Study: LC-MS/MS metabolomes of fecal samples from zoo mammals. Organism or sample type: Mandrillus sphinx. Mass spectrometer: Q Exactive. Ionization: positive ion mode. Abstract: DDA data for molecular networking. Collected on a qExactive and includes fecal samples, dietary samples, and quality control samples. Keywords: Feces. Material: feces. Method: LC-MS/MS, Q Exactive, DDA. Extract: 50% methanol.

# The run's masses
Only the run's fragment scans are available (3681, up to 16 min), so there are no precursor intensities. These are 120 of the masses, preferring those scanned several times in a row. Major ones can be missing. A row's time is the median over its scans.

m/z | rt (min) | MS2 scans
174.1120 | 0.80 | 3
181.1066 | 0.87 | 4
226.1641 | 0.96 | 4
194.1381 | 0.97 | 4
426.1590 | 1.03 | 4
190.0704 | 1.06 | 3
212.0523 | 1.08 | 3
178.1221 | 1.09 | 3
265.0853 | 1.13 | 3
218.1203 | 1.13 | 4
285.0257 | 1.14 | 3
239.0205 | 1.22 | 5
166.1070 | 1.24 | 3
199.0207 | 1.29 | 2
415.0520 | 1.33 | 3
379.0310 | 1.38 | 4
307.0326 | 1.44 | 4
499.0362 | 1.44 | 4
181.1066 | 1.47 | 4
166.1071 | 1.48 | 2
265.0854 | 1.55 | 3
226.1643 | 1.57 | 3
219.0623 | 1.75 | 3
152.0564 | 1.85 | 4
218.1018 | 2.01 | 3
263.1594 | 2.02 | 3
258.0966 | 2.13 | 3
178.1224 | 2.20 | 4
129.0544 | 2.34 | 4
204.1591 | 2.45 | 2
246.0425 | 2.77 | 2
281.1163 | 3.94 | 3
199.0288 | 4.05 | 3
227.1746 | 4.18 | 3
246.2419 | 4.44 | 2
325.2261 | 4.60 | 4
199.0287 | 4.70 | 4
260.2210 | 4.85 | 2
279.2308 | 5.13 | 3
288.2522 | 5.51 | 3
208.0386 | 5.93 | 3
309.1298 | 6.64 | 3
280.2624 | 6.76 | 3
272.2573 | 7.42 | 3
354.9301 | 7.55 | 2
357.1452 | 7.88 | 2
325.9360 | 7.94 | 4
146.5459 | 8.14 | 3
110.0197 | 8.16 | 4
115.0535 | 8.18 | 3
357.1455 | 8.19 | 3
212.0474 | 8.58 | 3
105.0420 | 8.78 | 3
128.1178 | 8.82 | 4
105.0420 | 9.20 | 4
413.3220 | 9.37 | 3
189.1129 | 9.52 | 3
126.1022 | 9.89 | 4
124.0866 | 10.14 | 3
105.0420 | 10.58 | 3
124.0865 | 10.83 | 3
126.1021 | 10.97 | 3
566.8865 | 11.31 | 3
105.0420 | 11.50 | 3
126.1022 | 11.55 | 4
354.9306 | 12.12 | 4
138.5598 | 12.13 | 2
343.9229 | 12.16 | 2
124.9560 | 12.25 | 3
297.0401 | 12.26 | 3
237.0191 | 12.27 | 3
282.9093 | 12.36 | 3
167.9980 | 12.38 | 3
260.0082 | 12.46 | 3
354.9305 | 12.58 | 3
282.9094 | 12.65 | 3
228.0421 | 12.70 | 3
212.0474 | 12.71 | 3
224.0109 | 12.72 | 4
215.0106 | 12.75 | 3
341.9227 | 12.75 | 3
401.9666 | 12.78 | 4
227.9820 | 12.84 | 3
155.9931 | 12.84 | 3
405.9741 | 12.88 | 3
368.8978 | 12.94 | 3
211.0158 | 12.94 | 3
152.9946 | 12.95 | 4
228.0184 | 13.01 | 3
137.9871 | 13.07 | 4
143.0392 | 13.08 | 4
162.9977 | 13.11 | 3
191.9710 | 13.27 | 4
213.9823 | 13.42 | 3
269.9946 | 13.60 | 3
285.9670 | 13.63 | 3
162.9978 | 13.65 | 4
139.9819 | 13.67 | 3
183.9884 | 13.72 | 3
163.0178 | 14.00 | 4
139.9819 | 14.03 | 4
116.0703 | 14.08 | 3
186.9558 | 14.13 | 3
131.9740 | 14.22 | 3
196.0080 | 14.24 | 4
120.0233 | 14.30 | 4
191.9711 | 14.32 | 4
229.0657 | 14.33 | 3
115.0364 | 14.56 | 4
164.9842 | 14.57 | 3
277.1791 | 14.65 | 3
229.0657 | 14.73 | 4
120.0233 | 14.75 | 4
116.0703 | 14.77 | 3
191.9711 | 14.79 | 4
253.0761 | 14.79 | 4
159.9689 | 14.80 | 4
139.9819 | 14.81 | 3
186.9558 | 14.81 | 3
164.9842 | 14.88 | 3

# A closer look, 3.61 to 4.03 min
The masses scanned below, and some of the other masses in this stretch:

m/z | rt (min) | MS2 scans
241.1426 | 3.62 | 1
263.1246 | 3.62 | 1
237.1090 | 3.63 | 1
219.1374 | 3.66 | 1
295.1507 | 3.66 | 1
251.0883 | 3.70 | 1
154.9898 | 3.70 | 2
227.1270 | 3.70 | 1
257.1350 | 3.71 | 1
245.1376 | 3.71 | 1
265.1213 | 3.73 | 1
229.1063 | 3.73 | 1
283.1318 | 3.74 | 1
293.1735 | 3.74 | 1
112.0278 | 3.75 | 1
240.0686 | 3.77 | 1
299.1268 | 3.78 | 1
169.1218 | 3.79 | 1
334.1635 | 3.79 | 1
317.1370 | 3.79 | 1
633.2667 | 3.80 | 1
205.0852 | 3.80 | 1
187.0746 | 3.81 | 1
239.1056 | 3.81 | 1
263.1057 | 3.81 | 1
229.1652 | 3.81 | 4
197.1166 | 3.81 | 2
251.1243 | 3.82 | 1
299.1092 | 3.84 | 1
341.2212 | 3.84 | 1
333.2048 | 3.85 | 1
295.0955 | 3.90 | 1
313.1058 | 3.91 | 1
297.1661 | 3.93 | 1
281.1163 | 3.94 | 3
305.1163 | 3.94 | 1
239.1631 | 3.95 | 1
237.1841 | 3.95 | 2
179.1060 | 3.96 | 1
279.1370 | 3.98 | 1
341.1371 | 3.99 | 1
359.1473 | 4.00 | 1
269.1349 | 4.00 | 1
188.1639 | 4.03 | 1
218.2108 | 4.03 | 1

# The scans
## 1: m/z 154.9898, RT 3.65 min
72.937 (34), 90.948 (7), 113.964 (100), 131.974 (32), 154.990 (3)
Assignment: Likely inorganic or metal-containing ion.

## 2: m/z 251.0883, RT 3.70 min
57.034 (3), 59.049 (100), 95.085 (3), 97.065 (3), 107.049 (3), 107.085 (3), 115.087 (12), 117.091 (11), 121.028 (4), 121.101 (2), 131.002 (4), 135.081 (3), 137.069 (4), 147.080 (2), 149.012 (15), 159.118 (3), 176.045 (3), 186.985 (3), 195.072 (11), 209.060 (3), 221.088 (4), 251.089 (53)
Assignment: Ion C11H16NaO5+, likely [M+Na]+ of C11H16O5; structure open. This ion alone may not settle the call.
Fragment ions: 59.049: C3H7O+; 117.091: C6H13O2+; 121.028: C7H5O2+; 251.089: precursor

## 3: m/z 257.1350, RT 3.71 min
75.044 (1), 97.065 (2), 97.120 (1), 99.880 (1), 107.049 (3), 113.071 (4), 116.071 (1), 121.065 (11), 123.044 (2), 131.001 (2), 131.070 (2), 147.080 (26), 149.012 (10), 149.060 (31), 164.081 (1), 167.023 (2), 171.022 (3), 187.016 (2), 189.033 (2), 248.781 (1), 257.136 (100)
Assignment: Candidate ion formulas, none certain: C11H22NaO5+ 0.10. Small ions: 131.070 C6H11O3+.

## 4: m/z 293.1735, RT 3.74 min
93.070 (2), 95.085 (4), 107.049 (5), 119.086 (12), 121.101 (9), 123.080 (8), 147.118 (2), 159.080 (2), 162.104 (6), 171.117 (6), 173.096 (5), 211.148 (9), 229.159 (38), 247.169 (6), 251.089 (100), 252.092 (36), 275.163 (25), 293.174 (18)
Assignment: Ion C17H25O4+, likely [M+H]+ of C17H24O4; structure open. Much of the strong signal is not assigned to this ion.

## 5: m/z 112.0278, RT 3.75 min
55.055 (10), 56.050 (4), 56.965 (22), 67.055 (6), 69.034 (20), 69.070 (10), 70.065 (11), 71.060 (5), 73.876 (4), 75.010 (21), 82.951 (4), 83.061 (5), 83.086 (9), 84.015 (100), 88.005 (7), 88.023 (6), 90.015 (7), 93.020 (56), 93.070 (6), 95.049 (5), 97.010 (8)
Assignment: No annotation.

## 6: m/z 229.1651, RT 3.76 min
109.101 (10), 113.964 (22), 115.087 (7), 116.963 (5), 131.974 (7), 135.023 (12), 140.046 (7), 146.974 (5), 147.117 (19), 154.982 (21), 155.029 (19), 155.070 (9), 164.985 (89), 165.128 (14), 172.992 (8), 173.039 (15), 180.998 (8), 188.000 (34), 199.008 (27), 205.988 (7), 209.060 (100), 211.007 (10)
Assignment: Composition C10H21N4O2+; not identified further. A better scan would help confirm this. Much of the strong signal is not assigned to this ion.

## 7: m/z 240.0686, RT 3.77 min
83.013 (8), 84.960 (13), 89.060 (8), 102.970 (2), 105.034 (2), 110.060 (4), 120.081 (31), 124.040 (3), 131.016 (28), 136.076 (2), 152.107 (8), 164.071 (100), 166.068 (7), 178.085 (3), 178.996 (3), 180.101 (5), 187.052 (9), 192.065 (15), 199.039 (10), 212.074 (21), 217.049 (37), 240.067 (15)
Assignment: Tentative composition C11H14NO3S+.
Candidates for C11H13NO3S [M+H]+, with the chance of each: CSCCC1C(=O)OCc2ccc(C=O)n21 0.10; other 0.90
Fragment ions: 83.013: C4H3O2+; 120.081: C8H10N+; 131.016: C5H7O2S+; 152.107: C9H14NO+; 164.071: C9H10NO2+; 166.068: C9H12NS+; 192.065: C10H10NO3+; 212.074: C10H14NO2S+; 240.067: precursor

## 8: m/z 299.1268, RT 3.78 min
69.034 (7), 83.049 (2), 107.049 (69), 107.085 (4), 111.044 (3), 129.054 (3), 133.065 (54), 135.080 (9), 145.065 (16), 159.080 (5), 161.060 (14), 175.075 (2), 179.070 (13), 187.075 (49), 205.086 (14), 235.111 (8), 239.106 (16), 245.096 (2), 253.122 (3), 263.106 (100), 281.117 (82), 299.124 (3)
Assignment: [M+H]+ of Enterolactone (C18H18O4); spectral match. O=C1OCC(Cc2cccc(O)c2)C1Cc1cccc(O)c1. (Lignans, neolignans and related compounds / Furanoid lignans).
Fragment ions: 107.049: C7H7O+ (piece *Cc1cccc(O)c1); 133.065: C9H9O+; 145.065: C10H9O+; 159.080: C11H11O+; 161.060: C10H9O2+; 179.070: C10H11O3+; 187.075: C12H11O2+; 205.086: C12H13O3+; 235.111: C17H15O+; 239.106: C16H15O2+; 253.122: C17H17O2+; 263.106: C18H15O2+; 281.117: C18H17O3+; 299.124: precursor

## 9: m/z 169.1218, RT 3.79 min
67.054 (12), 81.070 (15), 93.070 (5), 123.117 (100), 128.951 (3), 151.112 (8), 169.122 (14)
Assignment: Composition C10H17O2+; not identified further.
Fragment ions: 67.054: C5H7+; 81.070: C6H9+; 93.070: C7H9+; 123.117: C9H15+; 151.112: C10H15O+; 169.122: precursor

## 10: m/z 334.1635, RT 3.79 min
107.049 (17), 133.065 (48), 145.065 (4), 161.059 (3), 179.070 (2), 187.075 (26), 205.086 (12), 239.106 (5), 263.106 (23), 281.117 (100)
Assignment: Composition C18H24NO5+; not identified further.
Fragment ions: 107.049: C7H7O+; 133.065: C9H9O+; 145.065: C10H9O+; 187.075: C12H11O2+; 205.086: C12H13O3+; 239.106: C16H15O2+; 263.106: C18H15O2+; 281.117: C18H17O3+

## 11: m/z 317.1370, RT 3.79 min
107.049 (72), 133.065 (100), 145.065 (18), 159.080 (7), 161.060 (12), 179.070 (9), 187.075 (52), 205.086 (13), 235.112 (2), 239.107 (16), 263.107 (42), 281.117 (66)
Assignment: Composition C18H21O5+; not identified further.
Fragment ions: 107.049: C7H7O+; 133.065: C9H9O+; 145.065: C10H9O+; 159.080: C11H11O+; 161.060: C10H9O2+; 179.070: C10H11O3+; 187.075: C12H11O2+; 205.086: C12H13O3+; 239.107: C16H15O2+; 263.107: C18H15O2+; 281.117: C18H17O3+

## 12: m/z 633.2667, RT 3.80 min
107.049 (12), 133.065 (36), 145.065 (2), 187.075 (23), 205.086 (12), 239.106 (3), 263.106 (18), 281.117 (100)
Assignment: Candidate ion formulas, none certain: C36H41O10+ 0.68. The first would be C36H40O10 as [M+H]+. Under C36H41O10+: fragments: 281.117 C18H17O3+, 263.106 C18H15O2+, 205.086 C12H13O3+, 187.075 C12H11O2+, 133.065 C9H9O+, 107.049 C7H7O+.

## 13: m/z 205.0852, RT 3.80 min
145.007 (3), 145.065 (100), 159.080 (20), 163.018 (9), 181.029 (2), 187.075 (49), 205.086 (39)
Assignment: Composition C12H13O3+; not identified further.
Fragment ions: 145.065: C10H9O+; 159.080: C11H11O+; 187.075: C12H11O2+; 205.086: precursor

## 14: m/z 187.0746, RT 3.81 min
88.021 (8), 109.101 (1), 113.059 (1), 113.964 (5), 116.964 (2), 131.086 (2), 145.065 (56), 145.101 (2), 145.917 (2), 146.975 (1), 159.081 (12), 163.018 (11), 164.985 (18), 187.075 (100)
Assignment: Composition C12H11O2+; not identified further.
Fragment ions: 131.086: C10H11+; 145.065: C10H9O+; 159.081: C11H11O+; 187.075: precursor

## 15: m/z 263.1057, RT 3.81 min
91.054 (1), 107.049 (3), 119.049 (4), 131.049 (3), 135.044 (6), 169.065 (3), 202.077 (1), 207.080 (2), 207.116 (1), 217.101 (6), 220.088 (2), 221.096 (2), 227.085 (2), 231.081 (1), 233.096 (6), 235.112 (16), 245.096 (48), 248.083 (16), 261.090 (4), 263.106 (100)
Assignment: Appears at about the same time as scan 8, and together they fit one molecule, C18H18O4, as [M+H]+ there and [M+H-2H2O]+ here. That would make the ion C18H15O2+.
Fragment ions: 107.049: C7H7O+; 119.049: C8H7O+; 131.049: C9H7O+; 135.044: C8H7O2+; 169.065: C12H9O+; 217.101: C17H13+; 221.096: C16H13O+; 233.096: C17H13O+; 235.112: C17H15O+; 245.096: C18H13O+; 248.083: C17H12O2+•; 263.106: precursor

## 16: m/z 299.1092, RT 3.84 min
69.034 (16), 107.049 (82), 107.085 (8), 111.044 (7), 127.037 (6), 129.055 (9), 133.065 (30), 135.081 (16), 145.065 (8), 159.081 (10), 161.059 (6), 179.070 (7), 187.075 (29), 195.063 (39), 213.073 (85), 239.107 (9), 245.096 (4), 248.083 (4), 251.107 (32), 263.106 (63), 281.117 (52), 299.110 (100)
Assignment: Ion C12H20NaO7+, likely [M+Na]+ of C12H20O7; structure open.
Candidates for C12H20O7 [M+Na]+, with the chance of each: 3R-[3R-(3R-Hydroxybutyryloxy)-butyryloxy)buteric acid, CC(O)CC(=O)OC(C)CC(=O)OC(C)CC(=O)O 0.44; 2-[3-(4-hydroxybutanoyloxy)butanoyloxy]butanoic acid, CCC(OC(=O)CC(C)OC(=O)CCCO)C(=O)O 0.04; other 0.52
Fragment ions: 69.034: C4H5O+; 107.049: C7H7O+; 107.085: C8H11+; 111.044: C6H7O2+; 127.037: C4H8NaO3+; 129.055: C6H9O3+; 133.065: C9H9O+; 135.081: C9H11O+; 145.065: C10H9O+; 159.081: C11H11O+; 161.059: C10H9O2+; 179.070: C10H11O3+; 195.063: C8H12NaO4+; 213.073: C8H14NaO5+; 299.110: precursor

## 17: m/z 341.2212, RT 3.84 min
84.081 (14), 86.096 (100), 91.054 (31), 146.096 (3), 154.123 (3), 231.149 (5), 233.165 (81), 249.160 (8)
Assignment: Composition C21H29N2O2+; not identified further.
Fragment ions: 84.081: C5H10N+; 86.096: C5H12N+; 91.054: C7H7+; 231.149: C14H19N2O+; 233.165: C14H21N2O+; 249.160: C14H21N2O2+

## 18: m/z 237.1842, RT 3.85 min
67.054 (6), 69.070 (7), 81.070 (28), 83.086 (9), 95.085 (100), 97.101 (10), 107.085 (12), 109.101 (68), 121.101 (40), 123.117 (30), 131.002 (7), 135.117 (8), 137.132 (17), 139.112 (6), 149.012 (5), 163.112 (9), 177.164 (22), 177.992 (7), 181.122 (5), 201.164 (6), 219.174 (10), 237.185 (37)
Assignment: Ion C15H25O2+, likely [M+H]+ of C15H24O2; structure open.
Fragment ions: 67.054: C5H7+; 69.070: C5H9+; 81.070: C6H9+; 83.086: C6H11+; 95.085: C7H11+; 97.101: C7H13+; 107.085: C8H11+; 109.101: C8H13+; 121.101: C9H13+; 123.117: C9H15+; 135.117: C10H15+; 137.132: C10H17+; 139.112: C9H15O+; 163.112: C11H15O+; 177.164: C13H21+; 181.122: C11H17O2+; 201.164: C15H21+; 219.174: C15H23O+; 237.185: precursor

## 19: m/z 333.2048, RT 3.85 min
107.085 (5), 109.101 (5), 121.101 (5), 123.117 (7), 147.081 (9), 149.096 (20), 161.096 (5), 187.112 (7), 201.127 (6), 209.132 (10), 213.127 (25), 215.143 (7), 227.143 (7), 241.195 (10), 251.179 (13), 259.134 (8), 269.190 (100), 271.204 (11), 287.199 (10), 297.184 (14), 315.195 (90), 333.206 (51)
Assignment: Ion C20H29O4+, likely [M+H]+ of C20H28O4; structure open.
Candidates for C20H28O4 [M+H]+, with the chance of each: sphaeropsidin C, C=CC1(C)C=C2C(=O)CC3C(C)(C)CCCC3(C(=O)O)C2(O)CC1 0.25; CC(C)(O)c1ccc2c(c1)C(O)CC1C(C)(C(=O)O)CCCC21C 0.18; C=CC1(C)CCC2=C(C(=O)CC3C(C)(C(=O)O)CCCC23C)C1O 0.05; C=CC1(C)C=C2C(=O)CC3C(C)(C(=O)O)CCCC3(C)C2(O)CC1 (in silico) 0.03; other 0.49
Fragment ions: 107.085: C8H11+; 109.101: C8H13+; 121.101: C9H13+; 123.117: C9H15+; 147.081: C10H11O+; 149.096: C10H13O+; 161.096: C11H13O+; 187.112: C13H15O+; 201.127: C14H17O+; 213.127: C15H17O+; 215.143: C15H19O+; 227.143: C16H19O+; 241.195: C18H25+; 251.179: C19H23+; 259.134: C16H19O3+; 269.190: C19H25O+; 297.184: C20H25O2+; 315.195: C20H27O3+; 333.206: precursor

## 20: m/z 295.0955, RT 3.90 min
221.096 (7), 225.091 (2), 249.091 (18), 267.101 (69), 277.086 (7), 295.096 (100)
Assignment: Composition C18H15O4+; not identified further.
Fragment ions: 221.096: C16H13O+; 249.091: C17H13O2+; 267.101: C17H15O3+; 277.086: C18H13O3+; 295.096: precursor

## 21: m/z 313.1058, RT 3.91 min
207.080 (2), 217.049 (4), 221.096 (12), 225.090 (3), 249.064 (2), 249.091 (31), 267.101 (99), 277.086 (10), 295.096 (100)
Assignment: Ion C18H17O5+, likely [M+H]+ of C18H16O5; structure open.
Fragment ions: 221.096: C16H13O+; 249.091: C17H13O2+; 267.101: C17H15O3+; 277.086: C18H13O3+; 295.096: C18H15O4+

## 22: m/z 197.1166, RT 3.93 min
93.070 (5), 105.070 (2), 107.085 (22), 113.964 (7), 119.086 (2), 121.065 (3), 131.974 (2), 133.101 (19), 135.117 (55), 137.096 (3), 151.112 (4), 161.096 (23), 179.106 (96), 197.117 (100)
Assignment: [M+H]+, C11H16O3, CC1(C)CC(O)CC2(C)OC(=O)C=C12, Loliolide [level 2]. (Organoheterocyclic compounds > Benzofurans).
Fragment ions: 93.070: C7H9+; 105.070: C8H9+; 107.085: C8H11+; 119.086: C9H11+; 121.065: C8H9O+; 133.101: C10H13+; 135.117: C10H15+; 137.096: C9H13O+; 151.112: C10H15O+; 161.096: C11H13O+; 179.106: C11H15O2+; 197.117: precursor

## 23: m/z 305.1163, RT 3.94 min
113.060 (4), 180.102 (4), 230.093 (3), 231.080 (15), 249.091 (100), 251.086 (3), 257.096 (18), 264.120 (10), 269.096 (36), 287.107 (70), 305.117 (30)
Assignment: Level 4: C20H17O3+.
Fragment ions: 231.080: C17H11O+; 249.091: C17H13O2+; 257.096: C19H13O+; 269.096: C20H13O+; 287.107: C20H15O2+; 305.117: precursor

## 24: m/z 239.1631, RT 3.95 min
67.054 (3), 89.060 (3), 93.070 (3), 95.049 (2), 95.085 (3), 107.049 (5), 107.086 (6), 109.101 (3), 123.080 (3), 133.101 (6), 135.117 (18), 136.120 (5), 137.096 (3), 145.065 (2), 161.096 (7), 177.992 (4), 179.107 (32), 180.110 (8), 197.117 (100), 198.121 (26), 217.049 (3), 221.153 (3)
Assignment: Ion C14H23O3+, likely [M+H]+ of C14H22O3; structure open.
Candidates for C14H22O3 [M+H]+, with the chance of each: propan-2-yl 2-oxo-1-pent-2-enylcyclopentane-1-carboxylate, CCC=CCC1(C(=O)OC(C)C)CCCC1=O 0.06; CC(C)OC(=O)C1C(=O)C2(C)CCC1C2(C)C 0.05; other 0.89
Fragment ions: 107.049: C7H7O+; 107.086: C8H11+; 133.101: C10H13+; 135.117: C10H15+; 161.096: C11H13O+; 179.107: C11H15O2+; 197.117: C11H17O3+

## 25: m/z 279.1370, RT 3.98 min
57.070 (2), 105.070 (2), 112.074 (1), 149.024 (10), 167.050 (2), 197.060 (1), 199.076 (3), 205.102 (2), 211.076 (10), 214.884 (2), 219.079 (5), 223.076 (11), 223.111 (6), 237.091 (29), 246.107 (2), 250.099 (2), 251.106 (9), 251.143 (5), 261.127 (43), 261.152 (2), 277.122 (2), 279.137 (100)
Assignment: Composition C19H19O2+; not identified further. A better scan would help confirm this.
Fragment ions: 57.070: C4H9+; 167.050: C12H7O+; 199.076: C13H11O2+; 205.102: C16H13+; 211.076: C14H11O2+; 219.079: C16H11O+; 223.076: C15H11O2+; 223.111: C16H15O+; 237.091: C16H13O2+; 251.106: C17H15O2+; 251.143: C18H19O+; 261.127: C19H17O+; 279.137: precursor

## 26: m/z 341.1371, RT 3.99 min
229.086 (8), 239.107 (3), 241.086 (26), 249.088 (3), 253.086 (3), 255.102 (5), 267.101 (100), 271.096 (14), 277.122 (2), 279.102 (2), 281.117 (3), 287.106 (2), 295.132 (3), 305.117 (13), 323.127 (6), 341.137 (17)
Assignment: Composition C20H21O5+; not identified further.
Fragment ions: 229.086: C14H13O3+; 241.086: C15H13O3+; 255.102: C16H15O3+; 267.101: C17H15O3+; 271.096: C16H15O4+; 305.117: C20H17O3+; 323.127: C20H19O4+; 341.137: precursor

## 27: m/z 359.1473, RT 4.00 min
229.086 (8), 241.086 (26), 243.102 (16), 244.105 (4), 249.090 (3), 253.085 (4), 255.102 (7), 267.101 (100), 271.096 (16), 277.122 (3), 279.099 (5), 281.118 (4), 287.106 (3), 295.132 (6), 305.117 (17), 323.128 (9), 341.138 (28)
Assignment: Ion C20H23O6+, likely [M+H]+ of C20H22O6; structure open.
Fragment ions: 229.086: C14H13O3+; 241.086: C15H13O3+; 243.102: C15H15O3+; 253.085: C16H13O3+; 255.102: C16H15O3+; 267.101: C17H15O3+; 271.096: C16H15O4+; 295.132: C19H19O3+; 305.117: C20H17O3+; 323.128: C20H19O4+; 341.138: C20H21O5+

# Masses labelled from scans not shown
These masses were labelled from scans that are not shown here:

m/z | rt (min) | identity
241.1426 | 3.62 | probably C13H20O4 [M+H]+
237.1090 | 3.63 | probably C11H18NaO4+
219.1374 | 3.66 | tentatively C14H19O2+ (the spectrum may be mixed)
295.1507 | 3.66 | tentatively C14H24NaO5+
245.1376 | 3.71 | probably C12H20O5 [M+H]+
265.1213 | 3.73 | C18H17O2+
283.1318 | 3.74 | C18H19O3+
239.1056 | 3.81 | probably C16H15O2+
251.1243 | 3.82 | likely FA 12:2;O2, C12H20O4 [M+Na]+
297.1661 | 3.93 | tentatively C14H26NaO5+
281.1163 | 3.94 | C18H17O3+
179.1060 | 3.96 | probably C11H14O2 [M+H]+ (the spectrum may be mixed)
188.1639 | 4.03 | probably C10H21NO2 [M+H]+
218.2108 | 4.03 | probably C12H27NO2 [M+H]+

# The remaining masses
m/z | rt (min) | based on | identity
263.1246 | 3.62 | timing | probably [M+Na]+ of the molecule that gives 241.1426 (C13H20O4)
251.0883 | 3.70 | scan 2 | probably C11H16O5 [M+Na]+
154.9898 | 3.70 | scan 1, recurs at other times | probably an inorganic or metal-containing ion (perhaps background, or a peak's tail)
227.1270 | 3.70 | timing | probably [M+H-H2O]+ of the molecule that gives 245.1376 (C12H20O5)
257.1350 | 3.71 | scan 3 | unknown
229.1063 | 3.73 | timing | probably [M+H]+ of the molecule that gives 251.0883 (C11H16O5)
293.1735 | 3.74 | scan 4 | probably C17H24O4 [M+H]+ (the spectrum may be mixed)
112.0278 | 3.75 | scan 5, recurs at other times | unknown (perhaps background, or a peak's tail)
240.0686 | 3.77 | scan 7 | tentatively C11H14NO3S+
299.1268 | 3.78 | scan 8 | putatively Enterolactone, C18H18O4 [M+H]+
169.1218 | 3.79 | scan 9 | C10H17O2+
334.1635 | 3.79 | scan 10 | C18H24NO5+
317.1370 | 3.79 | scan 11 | C18H21O5+
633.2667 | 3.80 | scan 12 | unknown
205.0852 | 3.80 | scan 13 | C12H13O3+
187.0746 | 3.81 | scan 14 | C12H11O2+
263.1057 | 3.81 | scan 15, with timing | probably [M+H-2H2O]+ of the molecule that gives 299.1268 (putatively Enterolactone)
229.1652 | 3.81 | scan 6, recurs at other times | probably C10H21N4O2+ (the spectrum may be mixed) (perhaps background, or a peak's tail)
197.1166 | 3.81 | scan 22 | putatively Loliolide, C11H16O3 [M+H]+
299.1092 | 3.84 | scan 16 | probably C12H20O7 [M+Na]+
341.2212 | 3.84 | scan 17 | C21H29N2O2+
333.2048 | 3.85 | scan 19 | probably C20H28O4 [M+H]+
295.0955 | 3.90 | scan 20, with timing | probably [M+H-H2O]+ of the molecule that gives 313.1058 (C18H16O5)
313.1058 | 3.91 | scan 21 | probably C18H16O5 [M+H]+
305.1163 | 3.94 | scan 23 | C20H17O3+
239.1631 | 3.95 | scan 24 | probably C14H22O3 [M+H]+
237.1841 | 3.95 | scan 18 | probably C15H24O2 [M+H]+
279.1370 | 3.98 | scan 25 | probably C19H19O2+
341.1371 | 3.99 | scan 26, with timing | probably [M+H-H2O]+ of the molecule that gives 359.1473 (C20H22O6)
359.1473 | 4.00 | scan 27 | probably C20H22O6 [M+H]+
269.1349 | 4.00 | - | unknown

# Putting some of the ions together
- At 3.62 min, 2 masses probably come from one molecule, C13H20O4: 241.1426 [M+H]+ and 263.1246 [M+Na]+.
- At 3.70 min, 2 masses probably come from one molecule, C11H16O5: 251.0883 [M+Na]+ and 229.1063 [M+H]+.
- At 3.71 min, 2 masses probably come from one molecule, C12H20O5: 245.1376 [M+H]+ and 227.1270 [M+H-H2O]+.
- At 3.78 min, 2 masses probably come from one molecule, putatively Enterolactone (C18H18O4): 299.1268 [M+H]+ and 263.1057 [M+H-2H2O]+.
- At 3.91 min, 2 masses probably come from one molecule, C18H16O5: 313.1058 [M+H]+ and 295.0955 [M+H-H2O]+.
- At 4.00 min, 2 masses probably come from one molecule, C20H22O6: 359.1473 [M+H]+ and 341.1371 [M+H-H2O]+.